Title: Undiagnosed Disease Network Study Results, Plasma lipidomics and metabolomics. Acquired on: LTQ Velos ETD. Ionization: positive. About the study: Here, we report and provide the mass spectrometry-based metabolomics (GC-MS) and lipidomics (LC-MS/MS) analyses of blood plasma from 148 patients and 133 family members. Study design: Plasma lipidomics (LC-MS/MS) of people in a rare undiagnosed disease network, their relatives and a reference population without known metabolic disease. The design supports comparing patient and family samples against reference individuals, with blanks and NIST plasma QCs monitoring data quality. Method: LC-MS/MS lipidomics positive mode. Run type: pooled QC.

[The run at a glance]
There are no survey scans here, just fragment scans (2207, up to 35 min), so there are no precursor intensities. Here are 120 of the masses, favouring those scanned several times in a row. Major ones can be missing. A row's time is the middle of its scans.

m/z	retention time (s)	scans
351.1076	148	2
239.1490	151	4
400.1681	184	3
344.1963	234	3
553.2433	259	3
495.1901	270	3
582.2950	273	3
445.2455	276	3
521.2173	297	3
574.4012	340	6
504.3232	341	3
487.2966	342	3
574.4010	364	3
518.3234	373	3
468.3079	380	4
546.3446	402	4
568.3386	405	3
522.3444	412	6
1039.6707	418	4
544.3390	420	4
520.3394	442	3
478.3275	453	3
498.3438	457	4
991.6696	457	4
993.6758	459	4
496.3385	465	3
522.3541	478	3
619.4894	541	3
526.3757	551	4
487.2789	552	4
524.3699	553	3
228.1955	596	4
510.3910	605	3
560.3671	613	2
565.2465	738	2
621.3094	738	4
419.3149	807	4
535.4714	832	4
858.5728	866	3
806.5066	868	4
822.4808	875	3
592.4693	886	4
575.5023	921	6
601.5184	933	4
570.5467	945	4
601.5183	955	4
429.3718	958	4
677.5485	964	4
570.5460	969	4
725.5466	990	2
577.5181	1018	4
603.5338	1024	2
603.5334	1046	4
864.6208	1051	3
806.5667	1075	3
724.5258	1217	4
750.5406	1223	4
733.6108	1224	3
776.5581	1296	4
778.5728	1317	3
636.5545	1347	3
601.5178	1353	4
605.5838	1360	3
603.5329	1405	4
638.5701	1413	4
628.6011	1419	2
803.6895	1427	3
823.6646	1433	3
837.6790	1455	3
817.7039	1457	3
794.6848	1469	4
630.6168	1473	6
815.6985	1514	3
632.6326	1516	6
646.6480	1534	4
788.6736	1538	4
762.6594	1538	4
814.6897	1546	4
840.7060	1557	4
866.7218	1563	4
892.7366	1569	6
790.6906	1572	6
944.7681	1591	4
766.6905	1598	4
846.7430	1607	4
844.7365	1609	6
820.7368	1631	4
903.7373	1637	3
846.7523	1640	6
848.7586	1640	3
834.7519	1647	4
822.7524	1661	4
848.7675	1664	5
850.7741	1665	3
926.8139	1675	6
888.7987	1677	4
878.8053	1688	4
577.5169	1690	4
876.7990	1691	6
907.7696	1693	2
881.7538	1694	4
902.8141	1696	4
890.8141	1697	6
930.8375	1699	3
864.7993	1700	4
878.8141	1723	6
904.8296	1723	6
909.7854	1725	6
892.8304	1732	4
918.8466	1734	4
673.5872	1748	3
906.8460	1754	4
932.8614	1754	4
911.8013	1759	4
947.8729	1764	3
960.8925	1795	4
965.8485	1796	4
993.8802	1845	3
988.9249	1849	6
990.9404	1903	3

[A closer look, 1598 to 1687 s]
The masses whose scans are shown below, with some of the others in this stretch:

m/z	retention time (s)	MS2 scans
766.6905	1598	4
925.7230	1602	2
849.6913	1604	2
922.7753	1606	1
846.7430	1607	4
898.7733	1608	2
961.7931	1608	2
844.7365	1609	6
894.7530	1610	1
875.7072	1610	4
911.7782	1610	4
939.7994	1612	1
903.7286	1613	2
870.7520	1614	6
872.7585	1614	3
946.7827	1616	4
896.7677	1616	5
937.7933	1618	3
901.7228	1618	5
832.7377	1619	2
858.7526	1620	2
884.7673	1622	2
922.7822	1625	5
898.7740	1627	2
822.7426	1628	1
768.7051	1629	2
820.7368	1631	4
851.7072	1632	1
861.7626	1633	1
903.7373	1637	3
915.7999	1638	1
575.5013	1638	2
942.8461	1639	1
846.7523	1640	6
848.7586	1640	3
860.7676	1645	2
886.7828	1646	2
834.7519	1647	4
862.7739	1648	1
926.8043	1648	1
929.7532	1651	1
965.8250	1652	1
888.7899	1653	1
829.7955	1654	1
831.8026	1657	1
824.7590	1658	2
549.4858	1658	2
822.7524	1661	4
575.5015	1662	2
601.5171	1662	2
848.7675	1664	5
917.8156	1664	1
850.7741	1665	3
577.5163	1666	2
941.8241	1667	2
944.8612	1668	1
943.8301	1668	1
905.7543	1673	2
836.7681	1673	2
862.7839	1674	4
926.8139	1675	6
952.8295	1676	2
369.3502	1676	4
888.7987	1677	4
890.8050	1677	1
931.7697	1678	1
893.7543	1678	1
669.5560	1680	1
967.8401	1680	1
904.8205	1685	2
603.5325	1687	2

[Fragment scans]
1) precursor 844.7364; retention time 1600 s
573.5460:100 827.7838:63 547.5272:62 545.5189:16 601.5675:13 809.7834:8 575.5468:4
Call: Ion formula probably C53H98NO6+. This scan alone may not settle the call.

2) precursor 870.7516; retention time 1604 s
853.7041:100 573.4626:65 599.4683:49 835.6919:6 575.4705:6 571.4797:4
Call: Ion formula probably C55H100NO6+. Much of the strong signal is not assigned to this ion.

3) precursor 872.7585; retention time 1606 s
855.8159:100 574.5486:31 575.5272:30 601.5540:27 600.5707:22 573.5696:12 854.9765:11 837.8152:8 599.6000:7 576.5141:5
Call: Ion formula probably C55H100NO6+. What was isolated is the M+2 isotope of that ion.

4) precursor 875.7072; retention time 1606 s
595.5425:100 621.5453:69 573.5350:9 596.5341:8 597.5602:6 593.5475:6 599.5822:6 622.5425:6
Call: Ion formula probably C55H96NaO6+.
Assigned peaks: 621.5453 C39H73O5+; 597.5602 C41H73O2+; 593.5475 C36H74NaO4+

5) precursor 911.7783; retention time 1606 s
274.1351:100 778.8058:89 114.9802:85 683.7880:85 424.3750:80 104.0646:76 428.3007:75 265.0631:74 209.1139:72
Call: Ion formula probably C57H103N2O6+. This ion alone may not settle the call.

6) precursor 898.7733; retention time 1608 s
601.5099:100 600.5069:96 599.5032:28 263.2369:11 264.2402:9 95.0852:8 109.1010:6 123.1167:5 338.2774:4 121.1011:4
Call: Ion formula C57H102NO6+; adduct and structure open. What was isolated is the M+2 isotope of that ion.

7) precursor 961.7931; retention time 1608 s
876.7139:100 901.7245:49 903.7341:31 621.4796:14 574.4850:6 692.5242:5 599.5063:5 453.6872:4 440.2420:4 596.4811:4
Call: Ion formula probably C61H105N2O6+. This ion alone may not settle the call.

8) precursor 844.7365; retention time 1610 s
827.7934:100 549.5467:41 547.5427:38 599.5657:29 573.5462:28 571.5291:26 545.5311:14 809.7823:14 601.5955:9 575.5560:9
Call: Ion formula probably C53H98NO6+.

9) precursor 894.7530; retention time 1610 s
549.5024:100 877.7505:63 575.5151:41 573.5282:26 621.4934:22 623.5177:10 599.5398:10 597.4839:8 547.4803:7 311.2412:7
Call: Ion formula probably C57H100NO6+.
Assigned peaks: 877.7505 C57H99NO5+•; 599.5398 C40H71O3+; 573.5282 C41H67N+•; 549.5024 C39H65O+

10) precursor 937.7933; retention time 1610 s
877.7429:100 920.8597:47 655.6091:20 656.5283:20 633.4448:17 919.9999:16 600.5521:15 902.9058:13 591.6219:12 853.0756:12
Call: Ion formula probably C59H105N2O6+. This ion alone may not settle the call.

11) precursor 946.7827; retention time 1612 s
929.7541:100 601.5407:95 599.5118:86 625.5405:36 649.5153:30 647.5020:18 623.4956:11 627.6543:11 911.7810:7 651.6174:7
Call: Ion formula probably C61H104NO6+.
Assigned peaks: 647.5020 C43H67O4+; 625.5405 C38H73O6+; 601.5407 C36H73O6+

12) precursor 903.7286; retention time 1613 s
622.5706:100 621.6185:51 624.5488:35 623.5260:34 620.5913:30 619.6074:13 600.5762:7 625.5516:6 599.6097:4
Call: Ion formula probably C57H98NaO6+. What was isolated is the M+2 isotope of that ion.

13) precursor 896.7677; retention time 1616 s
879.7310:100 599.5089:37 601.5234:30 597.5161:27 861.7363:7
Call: Ion formula C57H102NO6+; adduct and structure open.

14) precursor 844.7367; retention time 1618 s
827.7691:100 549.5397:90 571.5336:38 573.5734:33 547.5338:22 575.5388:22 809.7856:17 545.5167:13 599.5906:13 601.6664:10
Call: Ion formula probably C53H98NO6+.
Assigned peaks: 575.5388 C38H71O3+; 571.5336 C38H69NO2+•; 549.5397 C40H69+; 545.5167 C36H67NO2+•

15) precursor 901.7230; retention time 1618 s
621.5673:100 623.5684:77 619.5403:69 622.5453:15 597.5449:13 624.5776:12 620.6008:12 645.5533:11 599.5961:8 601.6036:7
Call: Ion formula probably C57H98NaO6+. This scan alone may not settle the call.

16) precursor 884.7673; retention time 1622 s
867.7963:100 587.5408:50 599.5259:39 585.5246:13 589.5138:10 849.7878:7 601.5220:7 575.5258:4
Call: Ion formula probably C56H102NO6+. This scan alone may not settle the call.

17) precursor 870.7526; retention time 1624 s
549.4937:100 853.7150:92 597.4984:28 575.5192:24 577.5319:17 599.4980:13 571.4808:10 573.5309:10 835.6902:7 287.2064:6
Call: Ion formula C55H100NO6+; adduct and structure open.

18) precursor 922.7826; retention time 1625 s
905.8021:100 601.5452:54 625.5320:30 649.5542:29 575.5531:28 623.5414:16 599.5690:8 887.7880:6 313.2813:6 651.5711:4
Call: Ion formula C59H104NO6+; adduct and structure open. This scan alone may not settle the call.

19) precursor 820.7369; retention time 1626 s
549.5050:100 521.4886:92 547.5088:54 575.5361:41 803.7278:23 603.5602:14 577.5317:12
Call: Ion formula probably C51H98NO6+. This scan alone may not settle the call.

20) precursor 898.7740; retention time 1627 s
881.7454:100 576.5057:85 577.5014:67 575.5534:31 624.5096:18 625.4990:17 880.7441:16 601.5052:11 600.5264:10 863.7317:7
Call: Ion formula C57H102NO6+; adduct and structure open. What was isolated is the M+2 isotope of that ion.

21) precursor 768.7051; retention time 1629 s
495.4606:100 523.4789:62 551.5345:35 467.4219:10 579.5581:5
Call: Ion formula C47H94NO6+; adduct and structure open.

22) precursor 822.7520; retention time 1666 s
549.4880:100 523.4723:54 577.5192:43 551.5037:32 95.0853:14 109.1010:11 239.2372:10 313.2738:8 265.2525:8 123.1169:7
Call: Level 3: TG 48:1 | C51H96O6 | [M+NH4]+.
Assigned peaks: 577.5192 C37H69O4+; 551.5037 C35H67O4+; 549.4880 C35H65O4+; 523.4723 C33H63O4+; 313.2738 C19H37O3+; 265.2525 C18H33O+; 239.2372 C16H31O+; 123.1169 C9H15+; 109.1010 C8H13+; 95.0853 C7H11+

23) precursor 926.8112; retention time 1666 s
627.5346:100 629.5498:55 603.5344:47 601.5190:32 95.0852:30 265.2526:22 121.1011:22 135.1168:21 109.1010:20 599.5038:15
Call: Lipid: TG 56:5 (C59H104O6, [M+NH4]+).
Assigned peaks: 629.5498 C41H73O4+; 627.5346 C41H71O4+; 603.5344 C39H71O4+; 601.5190 C39H69O4+; 599.5038 C39H67O4+; 265.2526 C18H33O+; 135.1168 C10H15+; 121.1011 C9H13+; 109.1010 C8H13+; 95.0852 C7H11+

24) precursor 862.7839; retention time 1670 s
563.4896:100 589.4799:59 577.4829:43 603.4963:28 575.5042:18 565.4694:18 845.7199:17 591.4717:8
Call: Ion formula probably C54H104NO6+.
Assigned peaks: 577.4829 C36H65O5+; 575.5042 C37H67O4+; 565.4694 C34H63NO5+•; 563.4896 C35H65NO4+•

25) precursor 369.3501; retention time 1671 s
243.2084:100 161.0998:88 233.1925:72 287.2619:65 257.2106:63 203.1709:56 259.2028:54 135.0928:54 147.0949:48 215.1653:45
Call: Ion formula probably C27H45+. This scan alone may not settle the call. Much of the strong signal is not assigned to this ion.

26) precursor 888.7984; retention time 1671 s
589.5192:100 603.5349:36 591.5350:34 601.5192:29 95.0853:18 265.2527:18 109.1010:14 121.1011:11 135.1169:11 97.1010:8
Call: triacylglycerol; TG 53:3; C56H102O6; [M+NH4]+.
Assigned peaks: 603.5349 C39H71O4+; 601.5192 C39H69O4+; 591.5350 C38H71O4+; 589.5192 C38H69O4+; 265.2527 C18H33O+; 135.1169 C10H15+; 121.1011 C9H13+; 109.1010 C8H13+; 97.1010 C7H13+; 95.0853 C7H11+

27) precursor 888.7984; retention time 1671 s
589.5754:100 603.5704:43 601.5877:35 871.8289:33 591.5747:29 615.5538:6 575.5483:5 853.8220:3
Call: Ion formula probably C56H106NO6+.

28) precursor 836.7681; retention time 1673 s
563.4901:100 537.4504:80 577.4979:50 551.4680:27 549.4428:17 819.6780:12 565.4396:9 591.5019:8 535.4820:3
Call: Ion formula probably C52H102NO6+.
Assigned peaks: 563.4901 C35H65NO4+•; 551.4680 C34H63O5+; 537.4504 C33H61O5+

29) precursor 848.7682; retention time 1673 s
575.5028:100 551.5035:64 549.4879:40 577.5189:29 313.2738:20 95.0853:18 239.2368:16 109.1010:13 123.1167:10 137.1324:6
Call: Level 3: TG 50:2 | C53H98O6 | [M+NH4]+.
Assigned peaks: 577.5189 C37H69O4+; 575.5028 C37H67O4+; 551.5035 C35H67O4+; 549.4879 C35H65O4+; 313.2738 C19H37O3+; 239.2368 C16H31O+; 137.1324 C10H17+; 123.1167 C9H15+; 109.1010 C8H13+; 95.0853 C7H11+

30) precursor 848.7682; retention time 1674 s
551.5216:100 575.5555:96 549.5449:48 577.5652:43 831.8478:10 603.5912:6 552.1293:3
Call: Ion formula C53H102NO6+; adduct and structure open. This scan alone may not settle the call.

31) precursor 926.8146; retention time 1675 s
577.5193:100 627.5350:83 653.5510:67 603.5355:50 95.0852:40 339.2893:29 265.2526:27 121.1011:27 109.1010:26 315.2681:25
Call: triacylglycerol; TG 56:5; C59H104O6; [M+NH4]+.
Assigned peaks: 653.5510 C43H73O4+; 627.5350 C41H71O4+; 603.5355 C39H71O4+; 577.5193 C37H69O4+; 339.2893 C21H39O3+; 315.2681 C22H35O+; 265.2526 C18H33O+; 121.1011 C9H13+; 109.1010 C8H13+; 95.0852 C7H11+

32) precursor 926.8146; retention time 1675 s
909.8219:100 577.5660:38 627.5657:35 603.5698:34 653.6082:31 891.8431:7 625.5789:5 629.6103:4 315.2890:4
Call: Ion formula probably C59H108NO6+.

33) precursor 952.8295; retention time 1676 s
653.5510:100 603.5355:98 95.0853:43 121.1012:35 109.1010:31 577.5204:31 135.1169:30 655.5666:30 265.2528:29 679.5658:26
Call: Ion formula C61H110NO6+; adduct and structure open.
Assigned peaks: 679.5658 C45H75O4+; 655.5666 C43H75O4+; 653.5510 C43H73O4+; 603.5355 C39H71O4+; 265.2528 C18H33O+; 135.1169 C10H15+; 121.1012 C9H13+; 109.1010 C8H13+; 95.0853 C7H11+

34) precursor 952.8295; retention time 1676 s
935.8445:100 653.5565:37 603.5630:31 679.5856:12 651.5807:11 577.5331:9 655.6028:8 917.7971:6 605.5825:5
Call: Ion formula probably C61H110NO6+. Much of the strong signal is not assigned to this ion.

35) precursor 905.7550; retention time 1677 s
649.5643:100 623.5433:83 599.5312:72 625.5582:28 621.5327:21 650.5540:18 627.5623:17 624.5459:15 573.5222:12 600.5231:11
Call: Ion formula C57H102NaO6+; adduct and structure open. This scan alone may not settle the call.

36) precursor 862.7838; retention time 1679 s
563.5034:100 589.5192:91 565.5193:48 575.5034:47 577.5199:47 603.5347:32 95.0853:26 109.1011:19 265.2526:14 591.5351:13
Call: [M+NH4]+ of TG 51:2, C54H100O6 (rule-based lipid annotation).
Assigned peaks: 603.5347 C39H71O4+; 591.5351 C38H71O4+; 589.5192 C38H69O4+; 577.5199 C37H69O4+; 575.5034 C37H67O4+; 565.5193 C36H69O4+; 563.5034 C36H67O4+; 265.2526 C18H33O+; 109.1011 C8H13+; 95.0853 C7H11+

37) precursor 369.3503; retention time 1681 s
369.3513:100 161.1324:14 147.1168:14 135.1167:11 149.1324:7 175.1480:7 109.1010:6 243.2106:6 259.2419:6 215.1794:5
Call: Ion formula C27H45+; adduct and structure open.
Assigned peaks: 369.3513 C27H45+ (precursor); 259.2419 C19H31+; 243.2106 C18H27+; 215.1794 C16H23+; 175.1480 C13H19+; 161.1324 C12H17+; 149.1324 C11H17+; 147.1168 C11H15+; 135.1167 C10H15+; 109.1010 C8H13+

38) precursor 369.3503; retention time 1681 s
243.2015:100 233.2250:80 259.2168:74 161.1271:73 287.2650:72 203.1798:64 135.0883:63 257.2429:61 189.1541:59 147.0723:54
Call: Ion formula C27H45+; adduct and structure open. This scan alone may not settle the call. Much of the strong signal is not assigned to this ion.

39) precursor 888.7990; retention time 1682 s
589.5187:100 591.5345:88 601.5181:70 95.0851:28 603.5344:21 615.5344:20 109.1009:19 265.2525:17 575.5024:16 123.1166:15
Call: Level 3: TG 53:3 | C56H102O6 | [M+NH4]+. Sum composition; the individual chains are not resolved.
Assigned peaks: 615.5344 C40H71O4+; 603.5344 C39H71O4+; 601.5181 C39H69O4+; 591.5345 C38H71O4+; 589.5187 C38H69O4+; 575.5024 C37H67O4+; 265.2525 C18H33O+; 123.1166 C9H15+; 109.1009 C8H13+; 95.0851 C7H11+

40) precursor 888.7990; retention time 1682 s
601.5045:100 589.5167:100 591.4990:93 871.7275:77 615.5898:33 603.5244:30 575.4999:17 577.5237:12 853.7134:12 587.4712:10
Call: Ion formula C56H106NO6+; adduct and structure open.
Assigned peaks: 615.5898 C38H79O5+; 601.5045 C38H67NO4+•; 591.4990 C37H67O5+; 589.5167 C38H69O4+

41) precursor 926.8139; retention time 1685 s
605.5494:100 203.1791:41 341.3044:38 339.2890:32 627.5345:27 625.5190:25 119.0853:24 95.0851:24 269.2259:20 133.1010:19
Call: Lipid: TG 56:5 (C59H104O6, [M+NH4]+). Sum composition; the individual chains are not resolved.
Assigned peaks: 627.5345 C41H71O4+; 625.5190 C41H69O4+; 605.5494 C39H73O4+; 341.3044 C21H41O3+; 339.2890 C21H39O3+; 269.2259 C20H29+; 203.1791 C15H23+; 133.1010 C10H13+; 119.0853 C9H11+; 95.0851 C7H11+

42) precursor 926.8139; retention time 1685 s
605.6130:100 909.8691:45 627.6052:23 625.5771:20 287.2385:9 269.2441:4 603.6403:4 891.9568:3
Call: Ion formula probably C59H108NO6+.

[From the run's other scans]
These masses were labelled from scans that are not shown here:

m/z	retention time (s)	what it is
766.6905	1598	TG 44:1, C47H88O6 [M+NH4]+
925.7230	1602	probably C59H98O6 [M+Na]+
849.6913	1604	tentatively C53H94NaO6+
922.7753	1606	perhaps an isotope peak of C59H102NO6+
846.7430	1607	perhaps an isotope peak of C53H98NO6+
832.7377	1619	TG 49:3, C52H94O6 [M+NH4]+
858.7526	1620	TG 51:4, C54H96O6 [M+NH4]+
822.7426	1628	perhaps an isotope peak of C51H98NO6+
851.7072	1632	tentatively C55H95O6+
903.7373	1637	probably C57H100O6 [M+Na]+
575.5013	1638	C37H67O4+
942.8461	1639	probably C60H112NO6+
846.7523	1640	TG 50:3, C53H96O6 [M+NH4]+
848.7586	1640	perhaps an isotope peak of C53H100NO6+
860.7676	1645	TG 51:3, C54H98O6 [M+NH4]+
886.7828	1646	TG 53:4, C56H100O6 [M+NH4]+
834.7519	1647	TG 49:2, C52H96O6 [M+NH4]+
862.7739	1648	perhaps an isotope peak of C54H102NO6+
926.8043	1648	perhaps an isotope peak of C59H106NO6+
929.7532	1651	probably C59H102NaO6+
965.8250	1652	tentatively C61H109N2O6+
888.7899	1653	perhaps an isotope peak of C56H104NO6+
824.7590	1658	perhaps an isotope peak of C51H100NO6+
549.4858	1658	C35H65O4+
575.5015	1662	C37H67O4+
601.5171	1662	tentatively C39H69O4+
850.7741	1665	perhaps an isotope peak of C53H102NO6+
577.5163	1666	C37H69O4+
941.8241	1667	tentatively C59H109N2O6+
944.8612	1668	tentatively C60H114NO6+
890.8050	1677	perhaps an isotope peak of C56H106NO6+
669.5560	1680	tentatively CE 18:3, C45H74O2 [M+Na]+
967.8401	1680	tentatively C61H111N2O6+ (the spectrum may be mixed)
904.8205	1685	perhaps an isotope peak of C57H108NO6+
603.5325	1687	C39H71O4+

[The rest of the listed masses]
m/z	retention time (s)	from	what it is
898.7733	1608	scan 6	perhaps an isotope peak of C57H102NO6+
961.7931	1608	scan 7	tentatively C61H105N2O6+
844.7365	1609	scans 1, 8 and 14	tentatively C53H98NO6+
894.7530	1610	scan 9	tentatively C57H100NO6+
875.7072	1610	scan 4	tentatively C55H96NaO6+
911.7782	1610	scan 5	tentatively C57H103N2O6+
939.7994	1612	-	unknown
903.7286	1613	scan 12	perhaps an isotope peak of C57H98NaO6+
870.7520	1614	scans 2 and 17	tentatively C55H100NO6+ (the spectrum may be mixed)
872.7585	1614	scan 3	perhaps an isotope peak of C55H100NO6+
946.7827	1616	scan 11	tentatively C61H104NO6+
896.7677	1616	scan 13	probably C57H102NO6+
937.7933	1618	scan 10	tentatively C59H105N2O6+
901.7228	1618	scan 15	tentatively C57H98NaO6+
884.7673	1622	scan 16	tentatively C56H102NO6+
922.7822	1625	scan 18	probably C59H104NO6+
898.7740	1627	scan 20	perhaps an isotope peak of C57H102NO6+
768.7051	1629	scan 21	probably C47H94NO6+
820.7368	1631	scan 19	tentatively C51H98NO6+
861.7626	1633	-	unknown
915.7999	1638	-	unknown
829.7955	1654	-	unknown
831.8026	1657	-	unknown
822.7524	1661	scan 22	TG 48:1, C51H96O6 [M+NH4]+
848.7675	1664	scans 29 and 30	TG 50:2, C53H98O6 [M+NH4]+
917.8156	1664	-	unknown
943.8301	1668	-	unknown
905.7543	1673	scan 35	probably C57H102NaO6+
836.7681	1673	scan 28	tentatively C52H102NO6+
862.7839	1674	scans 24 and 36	TG 51:2, C54H100O6 [M+NH4]+
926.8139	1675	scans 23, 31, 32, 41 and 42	TG 56:5, C59H104O6 [M+NH4]+
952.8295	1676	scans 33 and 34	C61H110NO6+
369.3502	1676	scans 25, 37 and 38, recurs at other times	tentatively C27H45+ (the spectrum may be mixed) (perhaps background, or a peak's tail)
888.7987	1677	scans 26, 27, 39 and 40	TG 53:3, C56H102O6 [M+NH4]+
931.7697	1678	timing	probably [M+Na]+ of the molecule that gives 926.8139 (TG 56:5)
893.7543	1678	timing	probably [M+Na]+ of the molecule that gives 888.7987 (TG 53:3)

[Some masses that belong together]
- At 1675 s, 2 masses probably come from one molecule, TG 56:5 (C59H104O6): 926.8139 [M+NH4]+ and 931.7697 [M+Na]+.
- At 1677 s, 2 masses probably come from one molecule, TG 53:3 (C56H102O6): 888.7987 [M+NH4]+ and 893.7543 [M+Na]+.